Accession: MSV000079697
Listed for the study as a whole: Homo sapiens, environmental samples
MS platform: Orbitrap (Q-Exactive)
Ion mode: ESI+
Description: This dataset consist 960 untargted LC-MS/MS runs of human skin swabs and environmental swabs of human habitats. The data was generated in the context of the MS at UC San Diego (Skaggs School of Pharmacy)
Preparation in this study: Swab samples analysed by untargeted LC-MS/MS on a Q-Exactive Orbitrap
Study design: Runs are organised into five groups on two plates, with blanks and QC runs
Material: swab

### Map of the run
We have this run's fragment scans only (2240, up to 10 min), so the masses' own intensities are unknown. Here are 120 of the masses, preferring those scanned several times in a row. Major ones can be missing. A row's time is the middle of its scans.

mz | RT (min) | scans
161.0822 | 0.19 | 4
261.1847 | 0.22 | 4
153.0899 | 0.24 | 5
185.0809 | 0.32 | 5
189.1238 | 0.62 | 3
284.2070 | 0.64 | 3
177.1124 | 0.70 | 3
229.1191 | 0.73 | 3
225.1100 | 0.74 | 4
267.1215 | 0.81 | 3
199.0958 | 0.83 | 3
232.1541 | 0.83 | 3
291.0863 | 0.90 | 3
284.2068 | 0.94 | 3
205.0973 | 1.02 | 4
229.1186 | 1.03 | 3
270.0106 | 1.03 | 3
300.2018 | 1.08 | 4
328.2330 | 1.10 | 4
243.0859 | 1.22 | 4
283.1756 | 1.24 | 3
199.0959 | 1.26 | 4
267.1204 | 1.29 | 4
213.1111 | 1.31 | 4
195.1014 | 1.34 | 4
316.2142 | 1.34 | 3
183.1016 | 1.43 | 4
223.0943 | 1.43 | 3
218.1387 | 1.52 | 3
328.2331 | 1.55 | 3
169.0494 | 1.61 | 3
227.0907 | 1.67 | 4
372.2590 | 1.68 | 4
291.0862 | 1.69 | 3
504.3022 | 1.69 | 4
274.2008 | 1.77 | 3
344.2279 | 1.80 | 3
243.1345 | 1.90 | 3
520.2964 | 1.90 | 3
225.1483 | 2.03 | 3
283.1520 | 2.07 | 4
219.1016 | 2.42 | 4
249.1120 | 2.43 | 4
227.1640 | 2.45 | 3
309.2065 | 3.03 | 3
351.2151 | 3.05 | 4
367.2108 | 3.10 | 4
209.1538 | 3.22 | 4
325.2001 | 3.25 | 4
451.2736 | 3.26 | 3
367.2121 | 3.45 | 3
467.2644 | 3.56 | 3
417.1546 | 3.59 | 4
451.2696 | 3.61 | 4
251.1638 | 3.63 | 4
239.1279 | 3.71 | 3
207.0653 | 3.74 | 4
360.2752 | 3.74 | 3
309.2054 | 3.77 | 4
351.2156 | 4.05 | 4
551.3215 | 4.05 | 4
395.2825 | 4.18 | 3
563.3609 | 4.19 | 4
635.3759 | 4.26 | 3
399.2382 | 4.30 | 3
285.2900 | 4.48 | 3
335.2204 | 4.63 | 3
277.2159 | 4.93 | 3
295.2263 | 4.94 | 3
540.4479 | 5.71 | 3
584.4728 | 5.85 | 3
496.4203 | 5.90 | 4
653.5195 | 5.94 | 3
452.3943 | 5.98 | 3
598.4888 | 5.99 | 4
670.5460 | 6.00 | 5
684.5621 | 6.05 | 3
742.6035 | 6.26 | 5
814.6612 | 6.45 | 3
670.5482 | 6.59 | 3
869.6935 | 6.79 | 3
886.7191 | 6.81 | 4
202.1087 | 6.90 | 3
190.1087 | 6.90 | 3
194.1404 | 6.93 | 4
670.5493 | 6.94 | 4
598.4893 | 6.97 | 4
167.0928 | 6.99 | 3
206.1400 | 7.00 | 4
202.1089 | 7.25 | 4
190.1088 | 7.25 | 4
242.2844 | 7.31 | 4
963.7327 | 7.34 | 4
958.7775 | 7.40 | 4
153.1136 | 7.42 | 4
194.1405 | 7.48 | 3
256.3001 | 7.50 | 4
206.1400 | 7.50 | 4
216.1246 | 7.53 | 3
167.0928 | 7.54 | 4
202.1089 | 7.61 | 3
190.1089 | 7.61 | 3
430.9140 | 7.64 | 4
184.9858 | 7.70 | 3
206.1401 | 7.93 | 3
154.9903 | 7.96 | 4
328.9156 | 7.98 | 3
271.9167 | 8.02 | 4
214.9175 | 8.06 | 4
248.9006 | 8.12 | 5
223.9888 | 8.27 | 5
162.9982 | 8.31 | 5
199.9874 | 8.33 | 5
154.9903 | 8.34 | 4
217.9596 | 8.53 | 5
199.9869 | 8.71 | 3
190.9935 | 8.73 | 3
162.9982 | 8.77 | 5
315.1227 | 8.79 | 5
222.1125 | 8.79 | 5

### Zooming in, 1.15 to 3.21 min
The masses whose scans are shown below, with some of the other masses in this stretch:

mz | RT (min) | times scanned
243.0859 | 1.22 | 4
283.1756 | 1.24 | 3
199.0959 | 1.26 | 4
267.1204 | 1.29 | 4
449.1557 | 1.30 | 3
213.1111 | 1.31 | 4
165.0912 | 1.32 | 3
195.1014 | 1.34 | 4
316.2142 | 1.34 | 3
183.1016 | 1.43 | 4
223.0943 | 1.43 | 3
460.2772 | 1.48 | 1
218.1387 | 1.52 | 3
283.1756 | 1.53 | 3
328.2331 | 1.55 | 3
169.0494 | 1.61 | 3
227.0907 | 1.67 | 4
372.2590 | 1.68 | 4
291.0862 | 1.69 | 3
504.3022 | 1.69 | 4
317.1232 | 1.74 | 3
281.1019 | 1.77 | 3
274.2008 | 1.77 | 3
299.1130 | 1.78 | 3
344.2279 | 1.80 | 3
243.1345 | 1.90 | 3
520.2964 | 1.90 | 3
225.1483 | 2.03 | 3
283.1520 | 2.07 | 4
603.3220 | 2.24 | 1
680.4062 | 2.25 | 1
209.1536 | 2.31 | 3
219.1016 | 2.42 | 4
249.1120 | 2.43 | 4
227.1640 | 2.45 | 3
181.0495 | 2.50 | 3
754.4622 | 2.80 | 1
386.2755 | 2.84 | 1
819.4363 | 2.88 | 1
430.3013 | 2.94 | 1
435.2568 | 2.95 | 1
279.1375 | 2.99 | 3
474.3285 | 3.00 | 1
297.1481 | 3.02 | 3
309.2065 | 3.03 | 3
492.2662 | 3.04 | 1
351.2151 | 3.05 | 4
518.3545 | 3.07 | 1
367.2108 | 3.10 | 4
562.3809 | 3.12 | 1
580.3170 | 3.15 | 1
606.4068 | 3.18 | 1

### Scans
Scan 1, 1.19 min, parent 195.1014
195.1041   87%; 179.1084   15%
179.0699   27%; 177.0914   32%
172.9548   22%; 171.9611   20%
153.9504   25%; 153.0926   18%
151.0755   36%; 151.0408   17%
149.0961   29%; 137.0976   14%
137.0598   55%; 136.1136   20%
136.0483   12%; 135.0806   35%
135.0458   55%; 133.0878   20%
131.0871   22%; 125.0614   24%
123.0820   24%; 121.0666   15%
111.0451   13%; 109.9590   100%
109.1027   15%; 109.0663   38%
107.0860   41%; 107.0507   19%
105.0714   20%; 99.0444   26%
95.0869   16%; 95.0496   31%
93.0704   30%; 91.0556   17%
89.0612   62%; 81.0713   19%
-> Neutral losses: H2O to 177.0914, CH2O2 to 149.0961, C2H4O2 to 135.0806. Fragments with one fitting formula: 149.0961 C10H13O+, 135.0806 C9H11O+, 107.0860 C8H11+, 99.0444 C5H7O2+, 95.0496 C6H7O+, 93.0704 C7H9+.

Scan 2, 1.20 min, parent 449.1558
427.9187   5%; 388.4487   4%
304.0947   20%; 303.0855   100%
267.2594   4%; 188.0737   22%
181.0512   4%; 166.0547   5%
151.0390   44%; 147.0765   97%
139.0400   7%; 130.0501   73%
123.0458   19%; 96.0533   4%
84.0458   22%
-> Ion C21H25N2O9+, likely [M+H]+ of C21H24N2O9; structure open.
Annotated peaks: 130.0501 = C5H8NO3+ | 139.0400 = C7H7O3+ | 147.0765 = C5H11N2O3+ | 151.0390 = C8H7O3+ | 303.0855 = C16H15O6+ | 304.0947 = C16H16O6+•
Ranked candidates for C21H24N2O9 [M+H]+: NC(=O)CCC(NCc1c(O)cc(O)c2c1OC(c1ccc(O)c(O)c1)C(O)C2)C(=O)O (in silico) (0.15) | other (0.85)

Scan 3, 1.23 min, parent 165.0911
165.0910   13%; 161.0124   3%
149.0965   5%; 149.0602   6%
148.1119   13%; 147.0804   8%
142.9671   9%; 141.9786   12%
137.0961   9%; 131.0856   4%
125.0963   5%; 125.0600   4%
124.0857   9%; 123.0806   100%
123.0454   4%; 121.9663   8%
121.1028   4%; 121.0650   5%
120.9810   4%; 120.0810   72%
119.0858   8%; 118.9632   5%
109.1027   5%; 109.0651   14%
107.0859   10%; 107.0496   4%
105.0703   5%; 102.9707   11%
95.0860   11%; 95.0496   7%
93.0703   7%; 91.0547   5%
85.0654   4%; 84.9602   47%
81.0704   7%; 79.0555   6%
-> Neutral losses: C2H2O to 123.0806. Fragments with one fitting formula: 149.0965 C10H13O+, 137.0961 C9H13O+, 123.0806 C8H11O+, 121.0650 C8H9O+, 120.0810 C8H10N+, 119.0858 C9H11+, 109.0651 C7H9O+, 107.0859 C8H11+, 95.0860 C7H11+, 95.0496 C6H7O+, 93.0703 C7H9+, 91.0547 C7H7+, 81.0704 C6H9+. Possible markers: 120.0810 (phenylalanine immonium).

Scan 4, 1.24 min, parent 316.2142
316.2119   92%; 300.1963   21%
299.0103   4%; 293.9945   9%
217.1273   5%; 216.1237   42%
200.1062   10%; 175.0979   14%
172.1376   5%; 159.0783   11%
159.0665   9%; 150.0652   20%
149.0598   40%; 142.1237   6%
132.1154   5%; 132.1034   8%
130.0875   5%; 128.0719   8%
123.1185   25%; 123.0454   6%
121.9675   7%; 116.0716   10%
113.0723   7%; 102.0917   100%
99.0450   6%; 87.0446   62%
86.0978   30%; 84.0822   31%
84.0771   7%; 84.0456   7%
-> Best ion formula, uncertain: C16H30NO5+.
Annotated peaks: 87.0446 = C4H7O2+ | 99.0450 = C5H7O2+ | 102.0917 = C5H12NO+ | 116.0716 = C5H10NO2+ | 142.1237 = C8H16NO+ | 149.0598 = C9H9O2+ | 216.1237 = C10H18NO4+ | 316.2119 = precursor

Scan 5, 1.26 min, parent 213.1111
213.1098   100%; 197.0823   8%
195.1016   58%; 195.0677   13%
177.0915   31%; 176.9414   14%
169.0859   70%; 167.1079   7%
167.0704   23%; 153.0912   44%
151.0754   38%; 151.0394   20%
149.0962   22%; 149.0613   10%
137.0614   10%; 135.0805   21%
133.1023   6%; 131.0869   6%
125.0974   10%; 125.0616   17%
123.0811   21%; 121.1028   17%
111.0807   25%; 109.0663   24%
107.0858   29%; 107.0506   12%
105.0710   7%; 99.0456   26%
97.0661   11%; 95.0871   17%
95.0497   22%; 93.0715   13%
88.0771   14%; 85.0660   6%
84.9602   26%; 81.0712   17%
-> Neutral losses: H2O to 195.1016, C2H6O to 167.0704, C2H4O2 to 153.0912, CH2O2 + H2O to 149.0962. Fragments with one fitting formula: 149.0962 C10H13O+, 135.0805 C9H11O+, 123.0811 C8H11O+, 111.0807 C7H11O+, 107.0858 C8H11+, 95.0497 C6H7O+.

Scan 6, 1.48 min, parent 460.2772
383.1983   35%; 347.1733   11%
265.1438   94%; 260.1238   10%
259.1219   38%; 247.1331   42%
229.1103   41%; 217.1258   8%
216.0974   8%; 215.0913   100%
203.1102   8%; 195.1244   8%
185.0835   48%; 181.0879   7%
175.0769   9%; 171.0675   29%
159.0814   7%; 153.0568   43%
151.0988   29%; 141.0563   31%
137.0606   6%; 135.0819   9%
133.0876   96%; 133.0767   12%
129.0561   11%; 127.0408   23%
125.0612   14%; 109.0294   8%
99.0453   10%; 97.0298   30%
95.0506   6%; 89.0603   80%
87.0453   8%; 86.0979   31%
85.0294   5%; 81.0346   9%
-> Ion C20H38N5O7+, likely [M+H]+ of C20H37N5O7; structure open. A better scan would help confirm this.
Annotated peaks: 85.0294 = C4H5O2+ | 89.0603 = C4H9O2+ | 109.0294 = C6H5O2+ | 127.0408 = C9H5N+• | 133.0767 = C8H9N2+ | 137.0606 = C8H9O2+ | 151.0988 = C7H11N4+ | 153.0568 = C11H7N+• | 159.0814 = C11H11O+ | 171.0675 = C9H7N4+ | 185.0835 = C12H11NO+• | 195.1244 = C9H15N4O+ | 215.0913 = C10H15O5+ | 229.1103 = C14H15NO2+• | 247.1331 = C15H19O3+ | 265.1438 = C15H21O4+

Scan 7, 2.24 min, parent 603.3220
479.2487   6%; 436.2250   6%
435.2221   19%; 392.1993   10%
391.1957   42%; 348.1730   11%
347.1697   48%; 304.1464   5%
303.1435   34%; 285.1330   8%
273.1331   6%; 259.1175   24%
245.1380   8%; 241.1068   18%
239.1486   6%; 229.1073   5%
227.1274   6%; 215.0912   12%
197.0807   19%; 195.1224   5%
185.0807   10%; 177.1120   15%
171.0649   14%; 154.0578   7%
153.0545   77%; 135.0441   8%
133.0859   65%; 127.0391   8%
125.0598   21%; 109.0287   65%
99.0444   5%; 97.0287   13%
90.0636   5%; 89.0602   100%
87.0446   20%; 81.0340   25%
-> Fragments with one fitting formula: 153.0545 C8H9O3+, 133.0859 C6H13O3+, 127.0391 C6H7O3+, 125.0598 C7H9O2+, 109.0287 C6H5O2+, 99.0444 C5H7O2+, 97.0287 C5H5O2+, 89.0602 C4H9O2+, 87.0446 C4H7O2+, 81.0340 C5H5O+. Possible markers: 133.0859 (polyethylene glycol unit), 89.0602 (polyethylene glycol unit).

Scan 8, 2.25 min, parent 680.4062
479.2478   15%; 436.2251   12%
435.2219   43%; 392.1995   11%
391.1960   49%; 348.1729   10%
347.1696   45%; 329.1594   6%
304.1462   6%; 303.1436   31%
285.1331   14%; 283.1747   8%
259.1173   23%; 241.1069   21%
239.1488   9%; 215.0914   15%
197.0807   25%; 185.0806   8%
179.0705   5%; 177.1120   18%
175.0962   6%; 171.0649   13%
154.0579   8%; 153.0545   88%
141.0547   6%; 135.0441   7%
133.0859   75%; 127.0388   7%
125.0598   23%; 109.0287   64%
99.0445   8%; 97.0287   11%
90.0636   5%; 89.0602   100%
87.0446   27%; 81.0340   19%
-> Fragments with one fitting formula: 153.0545 C8H9O3+, 141.0547 C7H9O3+, 133.0859 C6H13O3+, 127.0388 C6H7O3+, 125.0598 C7H9O2+, 109.0287 C6H5O2+, 99.0445 C5H7O2+, 97.0287 C5H5O2+, 89.0602 C4H9O2+, 87.0446 C4H7O2+, 81.0340 C5H5O+. Possible markers: 133.0859 (polyethylene glycol unit), 89.0602 (polyethylene glycol unit).

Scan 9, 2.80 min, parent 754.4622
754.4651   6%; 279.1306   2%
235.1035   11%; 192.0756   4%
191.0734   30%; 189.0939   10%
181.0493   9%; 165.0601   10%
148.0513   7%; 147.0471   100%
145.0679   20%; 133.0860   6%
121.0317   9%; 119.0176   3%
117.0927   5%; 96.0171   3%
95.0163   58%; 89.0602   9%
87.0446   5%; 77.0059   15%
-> Fragments with one fitting formula: 133.0860 C6H13O3+, 89.0602 C4H9O2+, 87.0446 C4H7O2+.

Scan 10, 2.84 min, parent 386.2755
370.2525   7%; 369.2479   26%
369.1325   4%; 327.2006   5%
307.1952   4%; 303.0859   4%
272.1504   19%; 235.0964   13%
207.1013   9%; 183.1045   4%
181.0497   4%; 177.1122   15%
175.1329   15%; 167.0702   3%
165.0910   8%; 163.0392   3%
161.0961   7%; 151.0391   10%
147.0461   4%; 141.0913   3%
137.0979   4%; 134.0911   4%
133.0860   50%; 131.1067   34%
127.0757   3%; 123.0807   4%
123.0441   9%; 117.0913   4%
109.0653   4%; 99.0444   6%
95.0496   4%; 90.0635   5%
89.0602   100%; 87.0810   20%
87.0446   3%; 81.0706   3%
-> Ion C17H40NO8+, likely [M+NH4]+ of C17H36O8; structure open.
Annotated peaks: 87.0810 = C5H11O+ | 89.0602 = C4H9O2+ | 95.0496 = C6H7O+ | 99.0444 = C5H7O2+ | 109.0653 = C7H9O+ | 117.0913 = C6H13O2+ | 123.0441 = C7H7O2+ | 131.1067 = C7H15O2+ | 133.0860 = C6H13O3+ | 151.0391 = C8H7O3+ | 161.0961 = C11H13O+ | 165.0910 = C10H13O2+ | 175.1329 = C9H19O3+ | 177.1122 = C8H17O4+ | 207.1013 = C12H15O3+ | 327.2006 = C14H31O8+ (C3H9N lost) | 369.2479 = C17H37O8+ (NH3 lost)
Ranked candidates for C17H36O8 [M+NH4]+: CCCOCCOCCOCCOCCOCCOCCOCCO (0.31) | CC(C)OCCOCCOCCOCCOCCOCCOCCO (0.16) | other (0.53)

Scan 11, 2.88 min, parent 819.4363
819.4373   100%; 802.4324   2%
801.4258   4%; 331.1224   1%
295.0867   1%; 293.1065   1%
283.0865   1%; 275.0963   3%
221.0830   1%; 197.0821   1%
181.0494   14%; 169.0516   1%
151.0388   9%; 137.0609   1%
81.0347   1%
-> Best ion formula, uncertain: C35H72KO18+. Another ion of the same compound would help confirm this.
Annotated peaks: 151.0388 = C8H7O3+ | 181.0494 = C9H9O4+ | 331.1224 = C11H23O11+ | 801.4258 = C35H70KO17+ (H2O lost) | 819.4373 = precursor

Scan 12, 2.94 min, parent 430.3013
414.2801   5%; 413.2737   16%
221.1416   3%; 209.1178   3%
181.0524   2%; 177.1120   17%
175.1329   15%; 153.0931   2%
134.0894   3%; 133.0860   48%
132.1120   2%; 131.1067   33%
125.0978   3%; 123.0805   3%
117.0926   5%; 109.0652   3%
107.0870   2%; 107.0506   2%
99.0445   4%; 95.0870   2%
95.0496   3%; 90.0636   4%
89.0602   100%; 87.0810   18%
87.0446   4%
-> Tentatively CCCOCCOCCOCCOCCOCCOCCOCCOCCO (C19H40O9, [M+NH4]+).
Annotated peaks: 87.0810 = C5H11O+ | 89.0602 = C4H9O2+ | 131.1067 = C7H15O2+ | 133.0860 = C6H13O3+ | 175.1329 = C9H19O3+ | 177.1120 = C8H17O4+ | 413.2737 = C19H41O9+ (NH3 lost)
Ranked candidates for C19H40O9 [M+NH4]+: CCCOCCOCCOCCOCCOCCOCCOCCOCCO (0.54) | CC(C)OCCOCCOCCOCCOCCOCCOCCOCCO (0.07) | other (0.39)

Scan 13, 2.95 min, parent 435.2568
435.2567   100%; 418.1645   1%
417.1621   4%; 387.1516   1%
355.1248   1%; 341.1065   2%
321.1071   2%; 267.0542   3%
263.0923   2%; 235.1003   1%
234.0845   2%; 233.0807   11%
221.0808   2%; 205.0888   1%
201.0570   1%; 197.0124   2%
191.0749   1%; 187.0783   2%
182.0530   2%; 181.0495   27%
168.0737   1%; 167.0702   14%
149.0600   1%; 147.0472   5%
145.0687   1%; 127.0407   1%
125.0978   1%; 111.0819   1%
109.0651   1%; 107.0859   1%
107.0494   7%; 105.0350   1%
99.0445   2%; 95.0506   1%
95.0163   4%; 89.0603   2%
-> Elutes with scan 12, and the two masses fit one molecule, C19H40O9, as [M+NH4]+ there and [M+Na]+ here. The ion is then C19H40NaO9+.
Annotated peaks: 89.0603 = C4H9O2+ | 99.0445 = C5H7O2+ | 107.0494 = C7H7O+ | 107.0859 = C8H11+ | 109.0651 = C7H9O+ | 149.0600 = C9H9O2+ | 167.0702 = C9H11O3+ | 181.0495 = C9H9O4+ | 435.2567 = precursor

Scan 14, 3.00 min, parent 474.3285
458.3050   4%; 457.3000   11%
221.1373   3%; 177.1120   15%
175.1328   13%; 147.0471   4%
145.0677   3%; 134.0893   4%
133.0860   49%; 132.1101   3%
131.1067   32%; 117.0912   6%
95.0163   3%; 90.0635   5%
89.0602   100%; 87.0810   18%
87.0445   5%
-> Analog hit: undecaethylene glycol | OCCOCCOCCOCCOCCOCCOCCOCCOCCOCCOCCO | [M+NH4]+ | delta -46.0055 | -CH2O2. Likely C21H44O10, observed as [M+NH4]+. The link is tentative.
Annotated peaks: 87.0445 = C4H7O2+ | 87.0810 = C5H11O+ | 89.0602 = C4H9O2+ | 131.1067 = C7H15O2+ | 133.0860 = C6H13O3+ | 175.1328 = C9H19O3+ | 177.1120 = C8H17O4+ | 457.3000 = C21H45O10+ (NH3 lost)

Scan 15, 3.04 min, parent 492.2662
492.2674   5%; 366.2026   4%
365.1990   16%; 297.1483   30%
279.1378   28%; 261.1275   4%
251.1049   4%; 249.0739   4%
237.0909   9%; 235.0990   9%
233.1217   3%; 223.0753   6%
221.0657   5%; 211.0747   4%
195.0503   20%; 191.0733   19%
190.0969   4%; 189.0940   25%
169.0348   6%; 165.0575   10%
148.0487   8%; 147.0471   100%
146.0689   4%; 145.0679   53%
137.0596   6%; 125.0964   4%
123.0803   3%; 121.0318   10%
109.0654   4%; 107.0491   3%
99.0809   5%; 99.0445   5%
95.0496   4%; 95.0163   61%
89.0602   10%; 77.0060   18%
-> Fragments with one fitting formula: 99.0809 C6H11O+, 89.0602 C4H9O2+.

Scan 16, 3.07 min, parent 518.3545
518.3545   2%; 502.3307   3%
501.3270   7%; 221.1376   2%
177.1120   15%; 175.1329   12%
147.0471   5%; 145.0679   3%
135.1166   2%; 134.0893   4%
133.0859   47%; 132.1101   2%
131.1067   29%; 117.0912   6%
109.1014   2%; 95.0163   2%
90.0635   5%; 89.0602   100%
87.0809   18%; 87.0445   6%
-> Level 3: related to the [M+NH4]+ ion of dodecaethylene glycol, OCCOCCOCCOCCOCCOCCOCCOCCOCCOCCOCCOCCO, with -CH2O2 (-46.0055 Da). Formula C23H48O11, [M+NH4]+. Treat the relationship as a lead only.
Annotated peaks: 87.0445 = C4H7O2+ | 87.0809 = C5H11O+ | 89.0602 = C4H9O2+ | 117.0912 = C6H13O2+ | 131.1067 = C7H15O2+ | 133.0859 = C6H13O3+ | 175.1329 = C9H19O3+ | 177.1120 = C8H17O4+ | 221.1376 = C10H21O5+ | 501.3270 = C23H49O11+ (NH3 lost) | 518.3545 = precursor

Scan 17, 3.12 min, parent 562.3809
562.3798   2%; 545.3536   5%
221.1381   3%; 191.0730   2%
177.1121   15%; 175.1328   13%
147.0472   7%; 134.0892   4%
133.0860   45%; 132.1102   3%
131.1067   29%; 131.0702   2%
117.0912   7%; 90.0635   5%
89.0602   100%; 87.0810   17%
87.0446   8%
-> Ion C25H56NO12+, likely [M+NH4]+ of C25H52O12; structure open.
Annotated peaks: 87.0446 = C4H7O2+ | 87.0810 = C5H11O+ | 89.0602 = C4H9O2+ | 117.0912 = C6H13O2+ | 131.1067 = C7H15O2+ | 133.0860 = C6H13O3+ | 175.1328 = C9H19O3+ | 177.1121 = C8H17O4+ | 545.3536 = C25H53O12+ (NH3 lost) | 562.3798 = precursor
Ranked candidates for C25H52O12 [M+NH4]+: CCCOCCOCCOCCOCCOCCOCCOCCOCCOCCOCCOCCO (0.43) | CC(C)OCCOCCOCCOCCOCCOCCOCCOCCOCCOCCOCCO (0.24) | other (0.33)

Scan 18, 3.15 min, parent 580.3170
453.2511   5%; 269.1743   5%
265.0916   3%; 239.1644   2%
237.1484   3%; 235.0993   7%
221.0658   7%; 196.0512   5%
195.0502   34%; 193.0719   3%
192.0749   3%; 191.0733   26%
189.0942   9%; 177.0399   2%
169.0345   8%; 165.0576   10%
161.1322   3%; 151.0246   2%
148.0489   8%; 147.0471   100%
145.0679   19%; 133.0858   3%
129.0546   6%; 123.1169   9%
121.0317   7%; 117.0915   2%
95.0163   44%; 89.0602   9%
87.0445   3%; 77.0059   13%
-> Fragments with one fitting formula: 129.0546 C6H9O3+, 123.1169 C9H15+, 89.0602 C4H9O2+.

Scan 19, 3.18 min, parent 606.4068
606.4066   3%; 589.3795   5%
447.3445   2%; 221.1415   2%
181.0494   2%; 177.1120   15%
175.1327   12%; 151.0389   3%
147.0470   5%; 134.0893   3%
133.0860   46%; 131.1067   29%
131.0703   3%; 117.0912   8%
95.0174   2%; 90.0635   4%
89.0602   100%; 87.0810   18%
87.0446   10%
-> Ion C27H60NO13+, likely [M+NH4]+ of C27H56O13; structure open.
Annotated peaks: 87.0446 = C4H7O2+ | 87.0810 = C5H11O+ | 89.0602 = C4H9O2+ | 117.0912 = C6H13O2+ | 131.1067 = C7H15O2+ | 133.0860 = C6H13O3+ | 175.1327 = C9H19O3+ | 177.1120 = C8H17O4+ | 589.3795 = C27H57O13+ (NH3 lost) | 606.4066 = precursor
Ranked candidates for C27H56O13 [M+NH4]+: CCCOCCOCCOCCOCCOCCOCCOCCOCCOCCOCCOCCOCCO (0.28) | CC(C)OCCOCCOCCOCCOCCOCCOCCOCCOCCOCCOCCOCCO (0.24) | other (0.48)

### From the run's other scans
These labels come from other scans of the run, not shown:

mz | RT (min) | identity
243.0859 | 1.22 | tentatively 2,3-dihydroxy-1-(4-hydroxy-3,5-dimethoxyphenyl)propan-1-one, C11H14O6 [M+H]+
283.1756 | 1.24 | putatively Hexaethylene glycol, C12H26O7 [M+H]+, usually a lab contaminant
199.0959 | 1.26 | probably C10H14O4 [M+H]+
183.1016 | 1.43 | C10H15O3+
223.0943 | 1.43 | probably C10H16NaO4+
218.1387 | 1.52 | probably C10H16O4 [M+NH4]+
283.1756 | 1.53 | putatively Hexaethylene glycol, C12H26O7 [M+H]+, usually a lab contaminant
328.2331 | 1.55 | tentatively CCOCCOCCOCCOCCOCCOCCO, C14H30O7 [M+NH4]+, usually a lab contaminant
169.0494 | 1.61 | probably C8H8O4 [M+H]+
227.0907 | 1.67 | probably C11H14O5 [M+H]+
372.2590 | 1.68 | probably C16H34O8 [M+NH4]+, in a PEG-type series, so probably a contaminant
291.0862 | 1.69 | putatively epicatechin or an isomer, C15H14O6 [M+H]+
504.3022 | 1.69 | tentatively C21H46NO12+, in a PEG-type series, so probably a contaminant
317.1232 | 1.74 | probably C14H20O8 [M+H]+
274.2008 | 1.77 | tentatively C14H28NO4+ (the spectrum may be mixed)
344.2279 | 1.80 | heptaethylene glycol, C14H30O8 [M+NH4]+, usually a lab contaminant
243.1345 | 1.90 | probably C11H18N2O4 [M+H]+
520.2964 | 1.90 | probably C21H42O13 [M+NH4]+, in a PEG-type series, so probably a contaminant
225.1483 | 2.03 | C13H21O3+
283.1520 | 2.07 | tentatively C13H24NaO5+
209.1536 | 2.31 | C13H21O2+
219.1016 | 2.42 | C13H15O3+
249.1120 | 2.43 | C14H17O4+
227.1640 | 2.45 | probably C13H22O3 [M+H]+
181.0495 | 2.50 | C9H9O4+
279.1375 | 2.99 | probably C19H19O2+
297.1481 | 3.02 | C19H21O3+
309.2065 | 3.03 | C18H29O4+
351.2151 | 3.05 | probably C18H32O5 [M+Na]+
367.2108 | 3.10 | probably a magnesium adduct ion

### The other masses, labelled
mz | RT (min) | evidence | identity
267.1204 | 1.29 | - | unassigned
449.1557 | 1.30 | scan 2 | probably C21H24N2O9 [M+H]+
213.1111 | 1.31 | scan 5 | unassigned
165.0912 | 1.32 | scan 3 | unassigned
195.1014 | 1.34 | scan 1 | unassigned
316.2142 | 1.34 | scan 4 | tentatively C16H30NO5+
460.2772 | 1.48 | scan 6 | probably C20H37N5O7 [M+H]+
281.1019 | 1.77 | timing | probably [M+H-2H2O]+ of the molecule that gives 317.1232 (C14H20O8)
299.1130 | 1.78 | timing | probably [M+H-H2O]+ of the molecule that gives 317.1232 (C14H20O8)
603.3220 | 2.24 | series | probably an ethoxylated polymer, one of a series 44.026 Da apart in neutral mass
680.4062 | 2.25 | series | probably an ethoxylated polymer, one of a series 44.026 Da apart in neutral mass
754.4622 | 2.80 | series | probably an ethoxylated polymer, one of a series 44.026 Da apart in neutral mass
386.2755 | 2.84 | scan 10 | probably C17H36O8 [M+NH4]+, in a PEG-type series, so probably a contaminant
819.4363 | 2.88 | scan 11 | tentatively C35H72KO18+, in a PEG-type series, so probably a contaminant
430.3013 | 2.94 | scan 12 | tentatively CCCOCCOCCOCCOCCOCCOCCOCCOCCO, C19H40O9 [M+NH4]+, usually a lab contaminant
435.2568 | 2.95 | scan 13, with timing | probably [M+Na]+ of the molecule that gives 430.3013 (tentatively CCCOCCOCCOCCOCCOCCOCCOCCOCCO), usually a lab contaminant
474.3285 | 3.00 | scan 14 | probably C21H44O10 [M+NH4]+, in a PEG-type series, so probably a contaminant
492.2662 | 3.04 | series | probably an ethoxylated polymer, one of a series 44.026 Da apart in neutral mass
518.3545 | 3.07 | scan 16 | probably C23H48O11 [M+NH4]+, in a PEG-type series, so probably a contaminant
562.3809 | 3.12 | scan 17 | probably C25H52O12 [M+NH4]+, in a PEG-type series, so probably a contaminant
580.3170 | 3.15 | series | probably an ethoxylated polymer, one of a series 44.026 Da apart in neutral mass
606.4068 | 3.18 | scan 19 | probably C27H56O13 [M+NH4]+, in a PEG-type series, so probably a contaminant

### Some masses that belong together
- At 1.74 min, 3 masses probably come from one molecule, C14H20O8: 317.1232 [M+H]+, 299.1130 [M+H-H2O]+ and 281.1019 [M+H-2H2O]+.
- At 2.94 min, 2 masses probably come from one molecule, tentatively CCCOCCOCCOCCOCCOCCOCCOCCOCCO (C19H40O9), usually a lab contaminant: 430.3013 [M+NH4]+ and 435.2568 [M+Na]+.